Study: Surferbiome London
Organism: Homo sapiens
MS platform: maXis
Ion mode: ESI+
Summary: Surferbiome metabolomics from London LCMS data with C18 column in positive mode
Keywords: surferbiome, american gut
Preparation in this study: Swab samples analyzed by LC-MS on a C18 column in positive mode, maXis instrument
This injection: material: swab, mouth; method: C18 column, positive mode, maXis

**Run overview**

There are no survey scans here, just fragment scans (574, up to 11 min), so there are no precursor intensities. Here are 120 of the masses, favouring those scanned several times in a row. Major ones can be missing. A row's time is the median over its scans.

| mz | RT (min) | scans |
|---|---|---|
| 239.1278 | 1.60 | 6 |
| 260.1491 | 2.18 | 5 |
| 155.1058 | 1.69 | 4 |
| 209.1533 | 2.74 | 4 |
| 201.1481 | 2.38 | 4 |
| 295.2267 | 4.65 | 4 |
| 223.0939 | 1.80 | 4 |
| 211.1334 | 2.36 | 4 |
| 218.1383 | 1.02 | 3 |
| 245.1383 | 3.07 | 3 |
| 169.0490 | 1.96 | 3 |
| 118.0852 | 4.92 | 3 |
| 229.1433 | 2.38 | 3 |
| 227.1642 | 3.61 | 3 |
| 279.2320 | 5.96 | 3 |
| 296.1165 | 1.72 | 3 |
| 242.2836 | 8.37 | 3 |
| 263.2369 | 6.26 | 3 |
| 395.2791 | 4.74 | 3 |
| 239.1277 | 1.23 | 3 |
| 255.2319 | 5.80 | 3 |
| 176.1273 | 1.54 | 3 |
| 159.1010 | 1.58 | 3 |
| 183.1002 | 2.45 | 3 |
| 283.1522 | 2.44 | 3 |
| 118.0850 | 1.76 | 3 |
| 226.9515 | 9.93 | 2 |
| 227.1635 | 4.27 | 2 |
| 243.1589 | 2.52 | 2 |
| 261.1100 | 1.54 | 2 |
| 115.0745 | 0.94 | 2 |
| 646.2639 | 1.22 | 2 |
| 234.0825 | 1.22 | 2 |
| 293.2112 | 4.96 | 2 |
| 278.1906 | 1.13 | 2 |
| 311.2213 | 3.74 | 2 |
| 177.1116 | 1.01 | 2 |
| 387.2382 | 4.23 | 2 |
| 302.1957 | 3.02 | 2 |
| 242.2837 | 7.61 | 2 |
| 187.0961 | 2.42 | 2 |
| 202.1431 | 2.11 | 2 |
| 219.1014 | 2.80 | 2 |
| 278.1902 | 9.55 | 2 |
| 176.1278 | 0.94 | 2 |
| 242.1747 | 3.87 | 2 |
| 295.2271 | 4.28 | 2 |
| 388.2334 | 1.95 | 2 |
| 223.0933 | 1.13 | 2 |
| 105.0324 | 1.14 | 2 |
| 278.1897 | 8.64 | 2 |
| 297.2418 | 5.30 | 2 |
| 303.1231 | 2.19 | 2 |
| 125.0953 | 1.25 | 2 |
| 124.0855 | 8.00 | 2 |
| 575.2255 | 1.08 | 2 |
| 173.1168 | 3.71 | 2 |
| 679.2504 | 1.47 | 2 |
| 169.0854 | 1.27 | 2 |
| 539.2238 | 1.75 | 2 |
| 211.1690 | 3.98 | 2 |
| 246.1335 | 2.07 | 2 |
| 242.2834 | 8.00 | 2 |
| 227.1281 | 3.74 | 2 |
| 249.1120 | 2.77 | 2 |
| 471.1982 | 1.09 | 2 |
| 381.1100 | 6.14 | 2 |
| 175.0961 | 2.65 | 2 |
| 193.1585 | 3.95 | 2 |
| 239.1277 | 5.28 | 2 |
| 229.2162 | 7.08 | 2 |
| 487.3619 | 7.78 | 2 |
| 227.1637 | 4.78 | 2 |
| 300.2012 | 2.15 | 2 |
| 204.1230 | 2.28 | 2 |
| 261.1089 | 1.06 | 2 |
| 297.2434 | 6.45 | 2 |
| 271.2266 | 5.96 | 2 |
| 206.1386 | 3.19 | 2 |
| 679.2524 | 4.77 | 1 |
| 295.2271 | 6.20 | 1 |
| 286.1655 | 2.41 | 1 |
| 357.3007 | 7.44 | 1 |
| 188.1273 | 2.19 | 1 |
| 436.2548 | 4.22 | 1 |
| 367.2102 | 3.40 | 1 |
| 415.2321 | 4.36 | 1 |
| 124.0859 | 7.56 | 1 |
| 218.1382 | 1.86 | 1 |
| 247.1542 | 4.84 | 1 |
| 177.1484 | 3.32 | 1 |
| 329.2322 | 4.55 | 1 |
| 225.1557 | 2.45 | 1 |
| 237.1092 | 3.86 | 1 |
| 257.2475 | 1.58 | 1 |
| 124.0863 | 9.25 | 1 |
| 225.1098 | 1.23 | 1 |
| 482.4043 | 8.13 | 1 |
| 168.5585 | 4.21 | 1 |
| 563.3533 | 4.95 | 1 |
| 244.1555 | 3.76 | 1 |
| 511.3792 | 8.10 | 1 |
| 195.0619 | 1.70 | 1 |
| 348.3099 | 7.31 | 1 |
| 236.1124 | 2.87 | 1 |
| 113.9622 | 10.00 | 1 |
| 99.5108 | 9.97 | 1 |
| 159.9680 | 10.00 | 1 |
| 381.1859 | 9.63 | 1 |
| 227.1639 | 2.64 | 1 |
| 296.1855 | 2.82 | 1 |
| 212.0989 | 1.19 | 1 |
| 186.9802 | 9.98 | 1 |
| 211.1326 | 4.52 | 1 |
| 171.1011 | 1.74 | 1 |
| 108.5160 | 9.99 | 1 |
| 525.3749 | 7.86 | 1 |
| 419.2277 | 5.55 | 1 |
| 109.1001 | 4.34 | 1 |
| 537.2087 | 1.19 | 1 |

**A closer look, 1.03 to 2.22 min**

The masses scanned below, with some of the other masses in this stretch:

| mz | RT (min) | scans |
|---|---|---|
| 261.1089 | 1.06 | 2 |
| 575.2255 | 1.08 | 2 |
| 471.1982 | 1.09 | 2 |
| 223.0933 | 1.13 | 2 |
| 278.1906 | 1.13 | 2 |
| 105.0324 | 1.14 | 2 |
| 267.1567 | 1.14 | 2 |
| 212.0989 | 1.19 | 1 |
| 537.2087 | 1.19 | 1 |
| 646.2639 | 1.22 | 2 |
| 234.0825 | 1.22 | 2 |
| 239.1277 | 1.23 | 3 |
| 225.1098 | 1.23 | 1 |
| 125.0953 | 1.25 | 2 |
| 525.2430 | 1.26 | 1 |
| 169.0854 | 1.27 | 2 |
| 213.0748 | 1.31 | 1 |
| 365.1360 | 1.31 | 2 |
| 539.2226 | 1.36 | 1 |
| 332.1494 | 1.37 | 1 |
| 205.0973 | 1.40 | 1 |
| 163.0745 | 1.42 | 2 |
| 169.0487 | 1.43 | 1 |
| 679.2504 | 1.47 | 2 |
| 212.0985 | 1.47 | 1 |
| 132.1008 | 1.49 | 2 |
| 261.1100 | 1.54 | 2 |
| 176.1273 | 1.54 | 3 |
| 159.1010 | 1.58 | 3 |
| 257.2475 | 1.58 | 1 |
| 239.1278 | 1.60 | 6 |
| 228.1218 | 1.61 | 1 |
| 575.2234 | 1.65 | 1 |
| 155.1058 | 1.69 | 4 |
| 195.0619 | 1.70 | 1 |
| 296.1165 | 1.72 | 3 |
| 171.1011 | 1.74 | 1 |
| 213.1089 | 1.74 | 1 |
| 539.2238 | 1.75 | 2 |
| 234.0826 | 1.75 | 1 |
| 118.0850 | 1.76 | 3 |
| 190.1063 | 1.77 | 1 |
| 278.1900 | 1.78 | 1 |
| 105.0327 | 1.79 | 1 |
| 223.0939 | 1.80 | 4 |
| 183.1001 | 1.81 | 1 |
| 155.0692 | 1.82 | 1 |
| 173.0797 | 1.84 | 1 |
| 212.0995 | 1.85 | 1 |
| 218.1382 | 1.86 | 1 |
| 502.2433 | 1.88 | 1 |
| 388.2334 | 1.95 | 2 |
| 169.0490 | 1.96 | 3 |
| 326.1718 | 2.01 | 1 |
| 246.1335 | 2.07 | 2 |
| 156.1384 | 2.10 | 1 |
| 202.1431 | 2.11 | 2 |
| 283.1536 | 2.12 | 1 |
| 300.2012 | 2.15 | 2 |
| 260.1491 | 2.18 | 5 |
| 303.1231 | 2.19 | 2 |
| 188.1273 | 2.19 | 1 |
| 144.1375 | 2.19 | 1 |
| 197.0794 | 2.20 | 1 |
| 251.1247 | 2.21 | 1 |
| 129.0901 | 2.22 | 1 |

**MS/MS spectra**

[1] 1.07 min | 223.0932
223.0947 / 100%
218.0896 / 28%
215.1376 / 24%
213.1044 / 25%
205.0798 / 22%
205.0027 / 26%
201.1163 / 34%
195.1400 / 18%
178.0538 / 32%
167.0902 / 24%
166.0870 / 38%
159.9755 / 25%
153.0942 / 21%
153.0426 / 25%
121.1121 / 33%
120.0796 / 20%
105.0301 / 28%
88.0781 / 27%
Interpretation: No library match. Formula: undetermined. Low-mass fragments fit 120.0796 C8H10N+. Often a marker: 120.0796 (phenylalanine immonium); isomers are possible.

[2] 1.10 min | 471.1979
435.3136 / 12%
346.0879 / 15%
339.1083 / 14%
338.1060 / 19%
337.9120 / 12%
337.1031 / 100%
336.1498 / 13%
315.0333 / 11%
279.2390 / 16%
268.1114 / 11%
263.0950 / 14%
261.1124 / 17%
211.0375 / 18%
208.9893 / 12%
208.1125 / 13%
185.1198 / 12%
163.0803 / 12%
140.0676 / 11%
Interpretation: Tentative composition C24H32NaO8+. This scan alone may not settle the call.

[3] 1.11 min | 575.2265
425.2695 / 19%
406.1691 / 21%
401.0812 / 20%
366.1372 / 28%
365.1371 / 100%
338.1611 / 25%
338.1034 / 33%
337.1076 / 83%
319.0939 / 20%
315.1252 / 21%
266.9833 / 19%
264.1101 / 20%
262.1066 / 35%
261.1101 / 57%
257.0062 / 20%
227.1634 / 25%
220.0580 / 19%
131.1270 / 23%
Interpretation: Tentative composition C31H36NaO9+. This scan alone may not settle the call.
Annotated peaks: 227.1634 = C13H23O3+; 264.1101 = C16H17NaO2+•; 337.1076 = C20H17O5+; 338.1611 = C23H23NaO+•; 365.1371 = C22H21O5+; 401.0812 = C18H18NaO9+

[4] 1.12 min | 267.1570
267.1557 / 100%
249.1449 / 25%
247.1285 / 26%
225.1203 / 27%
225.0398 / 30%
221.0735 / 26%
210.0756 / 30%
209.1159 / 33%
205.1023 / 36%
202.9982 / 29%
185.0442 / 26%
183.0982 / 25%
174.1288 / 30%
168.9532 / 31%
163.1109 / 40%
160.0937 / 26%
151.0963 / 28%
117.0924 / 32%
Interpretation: Tentative composition C13H24NaO4+. Some main peaks are unassigned, so the spectrum may be mixed.

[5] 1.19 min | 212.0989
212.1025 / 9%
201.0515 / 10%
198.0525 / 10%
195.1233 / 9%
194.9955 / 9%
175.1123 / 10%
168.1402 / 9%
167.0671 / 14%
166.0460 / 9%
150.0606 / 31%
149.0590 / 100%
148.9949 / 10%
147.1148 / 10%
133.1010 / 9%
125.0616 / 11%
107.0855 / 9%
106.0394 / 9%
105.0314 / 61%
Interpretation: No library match. Formula: undetermined. Low-mass fragments fit 133.1010 C10H13+.

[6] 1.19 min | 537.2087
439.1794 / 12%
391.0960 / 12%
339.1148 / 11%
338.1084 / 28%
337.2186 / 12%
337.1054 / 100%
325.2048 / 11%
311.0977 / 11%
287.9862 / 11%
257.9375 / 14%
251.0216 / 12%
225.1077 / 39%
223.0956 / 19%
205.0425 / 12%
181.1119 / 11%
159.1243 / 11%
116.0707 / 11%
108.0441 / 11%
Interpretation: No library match. Formula: undetermined. Low-mass fragments fit 116.0707 C5H10NO2+, 108.0441 C6H6NO+.

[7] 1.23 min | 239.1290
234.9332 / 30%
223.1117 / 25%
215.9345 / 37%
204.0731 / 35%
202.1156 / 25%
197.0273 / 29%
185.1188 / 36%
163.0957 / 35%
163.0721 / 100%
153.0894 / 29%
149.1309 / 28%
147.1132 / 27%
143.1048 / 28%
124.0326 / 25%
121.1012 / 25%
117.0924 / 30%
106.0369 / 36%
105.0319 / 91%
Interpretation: Tentative composition C13H19O4+. This scan alone may not settle the call. Some main peaks are unassigned, so the spectrum may be mixed.

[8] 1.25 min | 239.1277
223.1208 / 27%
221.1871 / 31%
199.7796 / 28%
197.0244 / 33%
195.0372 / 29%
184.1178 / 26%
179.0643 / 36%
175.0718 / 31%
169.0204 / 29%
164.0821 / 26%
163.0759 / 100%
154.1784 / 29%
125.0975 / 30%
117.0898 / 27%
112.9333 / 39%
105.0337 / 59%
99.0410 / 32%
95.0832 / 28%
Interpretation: Tentative composition C13H19O4+. Some main peaks are unassigned, so the spectrum may be mixed.

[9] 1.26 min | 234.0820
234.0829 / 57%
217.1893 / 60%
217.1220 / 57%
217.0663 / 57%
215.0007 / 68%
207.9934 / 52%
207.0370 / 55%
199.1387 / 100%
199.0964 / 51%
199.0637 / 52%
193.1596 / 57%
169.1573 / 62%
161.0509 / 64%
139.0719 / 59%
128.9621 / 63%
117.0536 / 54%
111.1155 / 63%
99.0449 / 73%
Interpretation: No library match. Formula: undetermined. Low-mass fragments fit 117.0536 C5H9O3+.

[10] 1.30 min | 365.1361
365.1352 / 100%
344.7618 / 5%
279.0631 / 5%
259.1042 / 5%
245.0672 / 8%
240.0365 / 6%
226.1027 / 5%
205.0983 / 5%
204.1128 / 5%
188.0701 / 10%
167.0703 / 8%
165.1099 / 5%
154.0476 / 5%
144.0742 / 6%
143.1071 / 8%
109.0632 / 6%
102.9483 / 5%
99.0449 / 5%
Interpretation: Tentative composition C20H22NaO5+. This ion alone may not settle the call.

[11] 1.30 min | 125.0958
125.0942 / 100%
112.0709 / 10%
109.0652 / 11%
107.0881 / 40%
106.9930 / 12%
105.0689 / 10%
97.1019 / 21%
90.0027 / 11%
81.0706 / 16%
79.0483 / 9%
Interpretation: Tentative composition C8H13O+. This scan alone may not settle the call.

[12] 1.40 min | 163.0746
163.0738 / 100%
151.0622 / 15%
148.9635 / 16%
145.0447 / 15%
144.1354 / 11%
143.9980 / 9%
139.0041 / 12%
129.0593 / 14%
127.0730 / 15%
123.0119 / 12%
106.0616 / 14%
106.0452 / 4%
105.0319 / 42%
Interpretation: Tentative composition C10H11O2+. This scan alone may not settle the call. Some main peaks are unassigned, so the spectrum may be mixed.

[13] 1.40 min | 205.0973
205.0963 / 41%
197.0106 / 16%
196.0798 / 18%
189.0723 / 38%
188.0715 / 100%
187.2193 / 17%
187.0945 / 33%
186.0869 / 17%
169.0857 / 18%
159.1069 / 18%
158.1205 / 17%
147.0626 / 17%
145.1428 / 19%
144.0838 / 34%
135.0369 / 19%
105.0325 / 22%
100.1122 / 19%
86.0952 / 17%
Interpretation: Composition C11H13N2O2+; not identified further. Some main peaks are unassigned, so the spectrum may be mixed.

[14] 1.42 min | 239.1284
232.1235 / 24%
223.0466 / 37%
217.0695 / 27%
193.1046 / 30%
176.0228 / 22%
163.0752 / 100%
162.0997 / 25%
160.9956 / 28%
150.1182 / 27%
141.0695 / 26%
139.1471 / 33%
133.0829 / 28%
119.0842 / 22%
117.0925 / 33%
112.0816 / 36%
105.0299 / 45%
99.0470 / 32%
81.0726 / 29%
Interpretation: Tentative composition C13H19O4+. Some main peaks are unassigned, so the spectrum may be mixed.

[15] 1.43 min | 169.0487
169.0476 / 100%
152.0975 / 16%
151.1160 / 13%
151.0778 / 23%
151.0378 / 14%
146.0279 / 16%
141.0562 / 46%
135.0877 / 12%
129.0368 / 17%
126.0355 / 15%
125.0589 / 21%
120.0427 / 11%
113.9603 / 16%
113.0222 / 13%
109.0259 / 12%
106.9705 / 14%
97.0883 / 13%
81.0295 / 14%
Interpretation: Tentative composition C8H9O4+. This scan alone may not settle the call.

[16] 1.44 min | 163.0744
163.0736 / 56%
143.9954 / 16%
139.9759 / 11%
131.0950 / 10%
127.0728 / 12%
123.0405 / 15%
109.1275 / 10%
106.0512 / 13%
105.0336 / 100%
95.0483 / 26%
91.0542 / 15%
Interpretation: Likely formula C10H10O2 ([M+H]+, ion C10H11O2+). This scan alone may not settle the call.
Annotated peaks: 91.0542 = C7H7+ (C3H4O2 lost); 95.0483 = C6H7O+ (C4H4O lost); 105.0336 = C7H5O+ (C3H6O lost); 163.0736 = precursor
Structure candidates for C10H10O2 [M+H]+, most likely first: Benzoylacetone, CC(=O)CC(=O)c1ccccc1 (35%); Allyl benzoate, C=CCOC(=O)c1ccccc1 (28%); not listed (37%)

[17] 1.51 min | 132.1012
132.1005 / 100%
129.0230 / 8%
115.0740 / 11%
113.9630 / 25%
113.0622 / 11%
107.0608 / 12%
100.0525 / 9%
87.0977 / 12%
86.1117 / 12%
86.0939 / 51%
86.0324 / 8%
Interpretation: Tentative composition C6H14NO2+. This scan alone may not settle the call.

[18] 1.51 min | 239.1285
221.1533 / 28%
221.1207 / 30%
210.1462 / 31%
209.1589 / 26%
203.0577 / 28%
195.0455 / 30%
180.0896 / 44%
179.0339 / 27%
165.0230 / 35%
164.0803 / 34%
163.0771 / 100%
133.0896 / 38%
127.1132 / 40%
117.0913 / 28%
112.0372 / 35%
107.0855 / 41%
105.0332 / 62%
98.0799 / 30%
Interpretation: Tentative composition C13H19O4+. Some main peaks are unassigned, so the spectrum may be mixed.

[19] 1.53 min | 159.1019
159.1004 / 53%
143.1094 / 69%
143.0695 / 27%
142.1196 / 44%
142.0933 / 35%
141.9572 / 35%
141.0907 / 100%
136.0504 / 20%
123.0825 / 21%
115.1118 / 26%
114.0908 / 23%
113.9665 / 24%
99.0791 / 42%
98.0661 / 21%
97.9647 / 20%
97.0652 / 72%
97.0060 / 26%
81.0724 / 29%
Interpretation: Composition C8H15O3+; not identified further. Some main peaks are unassigned, so the spectrum may be mixed.

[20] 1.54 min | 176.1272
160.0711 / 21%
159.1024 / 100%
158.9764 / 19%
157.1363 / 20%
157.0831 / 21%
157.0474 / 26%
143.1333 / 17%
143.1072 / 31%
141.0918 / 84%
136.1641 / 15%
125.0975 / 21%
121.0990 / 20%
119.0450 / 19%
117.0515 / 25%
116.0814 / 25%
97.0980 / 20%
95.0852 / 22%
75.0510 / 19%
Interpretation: Composition C8H18NO3+; not identified further. This scan alone may not settle the call.

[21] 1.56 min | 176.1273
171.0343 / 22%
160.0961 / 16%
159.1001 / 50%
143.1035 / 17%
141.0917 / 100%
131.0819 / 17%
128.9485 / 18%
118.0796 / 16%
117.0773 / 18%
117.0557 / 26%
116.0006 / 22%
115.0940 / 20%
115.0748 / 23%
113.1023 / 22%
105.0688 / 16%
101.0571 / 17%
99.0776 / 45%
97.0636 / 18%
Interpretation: Composition C8H18NO3+; not identified further. This scan alone may not settle the call.

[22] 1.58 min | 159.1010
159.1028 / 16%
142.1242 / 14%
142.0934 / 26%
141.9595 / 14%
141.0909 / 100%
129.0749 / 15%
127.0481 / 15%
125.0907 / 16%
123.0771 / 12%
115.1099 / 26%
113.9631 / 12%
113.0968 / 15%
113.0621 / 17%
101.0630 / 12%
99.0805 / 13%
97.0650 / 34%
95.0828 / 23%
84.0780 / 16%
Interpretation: Composition C8H15O3+; not identified further. This scan alone may not settle the call.

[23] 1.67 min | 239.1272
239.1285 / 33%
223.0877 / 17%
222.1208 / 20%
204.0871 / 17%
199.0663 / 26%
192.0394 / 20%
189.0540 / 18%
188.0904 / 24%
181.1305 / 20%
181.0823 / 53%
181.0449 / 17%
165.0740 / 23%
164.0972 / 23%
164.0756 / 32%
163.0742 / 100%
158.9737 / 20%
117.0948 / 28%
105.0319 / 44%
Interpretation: Composition C13H19O4+; not identified further. This scan alone may not settle the call. Some main peaks are unassigned, so the spectrum may be mixed.

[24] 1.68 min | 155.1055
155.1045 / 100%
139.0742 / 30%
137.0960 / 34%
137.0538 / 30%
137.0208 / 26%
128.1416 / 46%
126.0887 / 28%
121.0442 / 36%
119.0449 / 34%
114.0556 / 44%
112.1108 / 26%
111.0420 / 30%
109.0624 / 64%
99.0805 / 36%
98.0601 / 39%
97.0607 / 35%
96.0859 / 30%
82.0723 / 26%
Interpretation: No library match. Formula: undetermined. Neutral losses: C2H6O to 109.0624. Low-mass fragments fit 137.0960 C9H13O+, 99.0805 C6H11O+, 98.0601 C5H8NO+.

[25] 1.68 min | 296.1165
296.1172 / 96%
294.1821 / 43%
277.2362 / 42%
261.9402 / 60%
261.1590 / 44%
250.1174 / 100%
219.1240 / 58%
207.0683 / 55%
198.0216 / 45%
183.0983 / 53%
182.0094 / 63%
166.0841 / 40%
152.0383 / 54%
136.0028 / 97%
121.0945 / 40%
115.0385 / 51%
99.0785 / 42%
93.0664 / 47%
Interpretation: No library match. Formula: undetermined. Low-mass fragments fit 115.0385 C5H7O3+.

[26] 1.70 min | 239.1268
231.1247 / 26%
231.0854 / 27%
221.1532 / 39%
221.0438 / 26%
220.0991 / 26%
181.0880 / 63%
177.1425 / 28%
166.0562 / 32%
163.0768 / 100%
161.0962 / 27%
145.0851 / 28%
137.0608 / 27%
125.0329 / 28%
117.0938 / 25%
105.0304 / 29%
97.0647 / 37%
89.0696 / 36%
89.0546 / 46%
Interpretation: Tentative composition C13H19O4+. This scan alone may not settle the call. Some main peaks are unassigned, so the spectrum may be mixed.

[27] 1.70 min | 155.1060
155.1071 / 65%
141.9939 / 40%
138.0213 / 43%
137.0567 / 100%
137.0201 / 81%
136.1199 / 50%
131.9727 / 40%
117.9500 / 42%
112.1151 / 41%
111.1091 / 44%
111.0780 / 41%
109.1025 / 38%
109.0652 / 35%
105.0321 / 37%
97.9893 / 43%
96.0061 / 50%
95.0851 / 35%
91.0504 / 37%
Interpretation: Composition C9H15O2+; not identified further. This scan alone may not settle the call. Some main peaks are unassigned, so the spectrum may be mixed.

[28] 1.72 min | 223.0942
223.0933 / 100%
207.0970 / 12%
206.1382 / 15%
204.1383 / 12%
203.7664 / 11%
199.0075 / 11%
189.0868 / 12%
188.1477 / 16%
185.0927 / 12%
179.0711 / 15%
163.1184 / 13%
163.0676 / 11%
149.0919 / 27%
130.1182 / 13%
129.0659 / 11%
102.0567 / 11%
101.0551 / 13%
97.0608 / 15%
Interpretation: Tentative composition C10H16NaO4+. Some main peaks are unassigned, so the spectrum may be mixed.

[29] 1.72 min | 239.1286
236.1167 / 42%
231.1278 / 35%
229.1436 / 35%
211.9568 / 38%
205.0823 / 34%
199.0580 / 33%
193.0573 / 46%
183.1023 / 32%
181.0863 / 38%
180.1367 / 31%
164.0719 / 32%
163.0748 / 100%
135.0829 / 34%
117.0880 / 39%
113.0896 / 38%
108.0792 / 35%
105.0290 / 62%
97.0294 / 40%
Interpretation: Tentative composition C13H19O4+. This scan alone may not settle the call. Some main peaks are unassigned, so the spectrum may be mixed.

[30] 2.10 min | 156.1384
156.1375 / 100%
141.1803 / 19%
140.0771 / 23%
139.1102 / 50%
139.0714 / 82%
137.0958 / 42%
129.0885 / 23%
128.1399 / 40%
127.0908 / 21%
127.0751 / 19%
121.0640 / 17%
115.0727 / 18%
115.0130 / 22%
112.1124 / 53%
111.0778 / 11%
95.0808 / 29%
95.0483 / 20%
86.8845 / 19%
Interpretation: Tentative composition C9H18NO+.

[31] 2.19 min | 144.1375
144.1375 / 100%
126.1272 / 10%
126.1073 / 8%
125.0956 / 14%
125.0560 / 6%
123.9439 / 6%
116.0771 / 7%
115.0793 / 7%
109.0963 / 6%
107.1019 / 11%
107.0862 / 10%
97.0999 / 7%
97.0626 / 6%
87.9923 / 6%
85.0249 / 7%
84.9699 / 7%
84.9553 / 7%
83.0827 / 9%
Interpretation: Tentative composition C8H18NO+. This scan alone may not settle the call.

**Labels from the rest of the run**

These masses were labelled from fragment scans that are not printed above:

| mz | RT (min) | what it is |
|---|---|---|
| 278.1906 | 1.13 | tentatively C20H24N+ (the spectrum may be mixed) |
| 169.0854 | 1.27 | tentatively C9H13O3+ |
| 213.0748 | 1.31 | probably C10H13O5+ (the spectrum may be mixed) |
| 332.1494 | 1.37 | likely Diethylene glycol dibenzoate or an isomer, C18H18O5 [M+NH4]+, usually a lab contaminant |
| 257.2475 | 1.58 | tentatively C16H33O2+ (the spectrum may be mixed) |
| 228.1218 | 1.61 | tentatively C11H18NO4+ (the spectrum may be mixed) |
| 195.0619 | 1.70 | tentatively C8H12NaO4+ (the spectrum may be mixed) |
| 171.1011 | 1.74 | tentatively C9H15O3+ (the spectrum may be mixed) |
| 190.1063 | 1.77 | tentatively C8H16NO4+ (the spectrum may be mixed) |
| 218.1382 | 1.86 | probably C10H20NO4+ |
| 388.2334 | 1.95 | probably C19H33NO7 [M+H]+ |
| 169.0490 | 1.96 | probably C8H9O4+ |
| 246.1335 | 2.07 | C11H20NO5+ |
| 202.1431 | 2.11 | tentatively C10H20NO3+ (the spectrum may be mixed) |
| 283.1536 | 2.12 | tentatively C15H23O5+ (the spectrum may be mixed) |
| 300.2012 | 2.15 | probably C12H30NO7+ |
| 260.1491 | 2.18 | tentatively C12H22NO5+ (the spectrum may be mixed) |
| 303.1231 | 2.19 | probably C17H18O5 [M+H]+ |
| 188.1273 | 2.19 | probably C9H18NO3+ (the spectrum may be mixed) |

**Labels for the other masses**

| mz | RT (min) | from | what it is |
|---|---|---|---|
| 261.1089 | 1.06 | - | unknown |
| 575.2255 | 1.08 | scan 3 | tentatively C31H36NaO9+ |
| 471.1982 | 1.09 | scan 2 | tentatively C24H32NaO8+ |
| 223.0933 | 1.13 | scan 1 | unknown |
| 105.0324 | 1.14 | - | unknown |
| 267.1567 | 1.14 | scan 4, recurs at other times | tentatively C13H24NaO4+ (the spectrum may be mixed) (perhaps background, or a peak's tail) |
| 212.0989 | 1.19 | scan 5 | unknown |
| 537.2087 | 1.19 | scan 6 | unknown |
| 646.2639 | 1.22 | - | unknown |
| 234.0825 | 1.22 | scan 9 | unknown |
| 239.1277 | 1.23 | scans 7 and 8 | tentatively C13H19O4+ (the spectrum may be mixed) |
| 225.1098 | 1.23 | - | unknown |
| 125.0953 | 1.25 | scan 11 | tentatively C8H13O+ |
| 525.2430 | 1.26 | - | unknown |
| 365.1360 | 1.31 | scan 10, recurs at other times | tentatively C20H22NaO5+ (perhaps background, or a peak's tail) |
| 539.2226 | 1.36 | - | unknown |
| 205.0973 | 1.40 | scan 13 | probably C11H13N2O2+ (the spectrum may be mixed) |
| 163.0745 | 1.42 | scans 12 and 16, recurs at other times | probably C10H10O2 [M+H]+ (perhaps background, or a peak's tail) |
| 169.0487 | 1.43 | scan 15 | tentatively C8H9O4+ |
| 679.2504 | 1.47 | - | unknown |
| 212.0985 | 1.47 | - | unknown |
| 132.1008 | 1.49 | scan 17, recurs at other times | tentatively C6H14NO2+ (perhaps background, or a peak's tail) |
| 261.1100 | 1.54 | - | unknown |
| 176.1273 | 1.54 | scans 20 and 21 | probably C8H18NO3+ |
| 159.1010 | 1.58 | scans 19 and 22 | probably C8H15O3+ (the spectrum may be mixed) |
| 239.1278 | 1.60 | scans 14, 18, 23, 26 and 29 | tentatively C13H19O4+ (the spectrum may be mixed) |
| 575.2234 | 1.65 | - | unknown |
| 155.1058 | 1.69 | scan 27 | probably C9H15O2+ (the spectrum may be mixed) |
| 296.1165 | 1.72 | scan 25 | unknown |
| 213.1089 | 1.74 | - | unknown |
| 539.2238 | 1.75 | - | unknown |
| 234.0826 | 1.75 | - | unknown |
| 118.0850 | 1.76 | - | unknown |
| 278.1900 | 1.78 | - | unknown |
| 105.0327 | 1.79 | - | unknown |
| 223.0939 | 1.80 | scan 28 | tentatively C10H16NaO4+ (the spectrum may be mixed) |
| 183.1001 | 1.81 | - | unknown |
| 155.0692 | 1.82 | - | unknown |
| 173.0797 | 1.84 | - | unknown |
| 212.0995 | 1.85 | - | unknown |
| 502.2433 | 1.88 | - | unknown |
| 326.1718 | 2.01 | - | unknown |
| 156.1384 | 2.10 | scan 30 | tentatively C9H18NO+ |
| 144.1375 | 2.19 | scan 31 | tentatively C8H18NO+ |
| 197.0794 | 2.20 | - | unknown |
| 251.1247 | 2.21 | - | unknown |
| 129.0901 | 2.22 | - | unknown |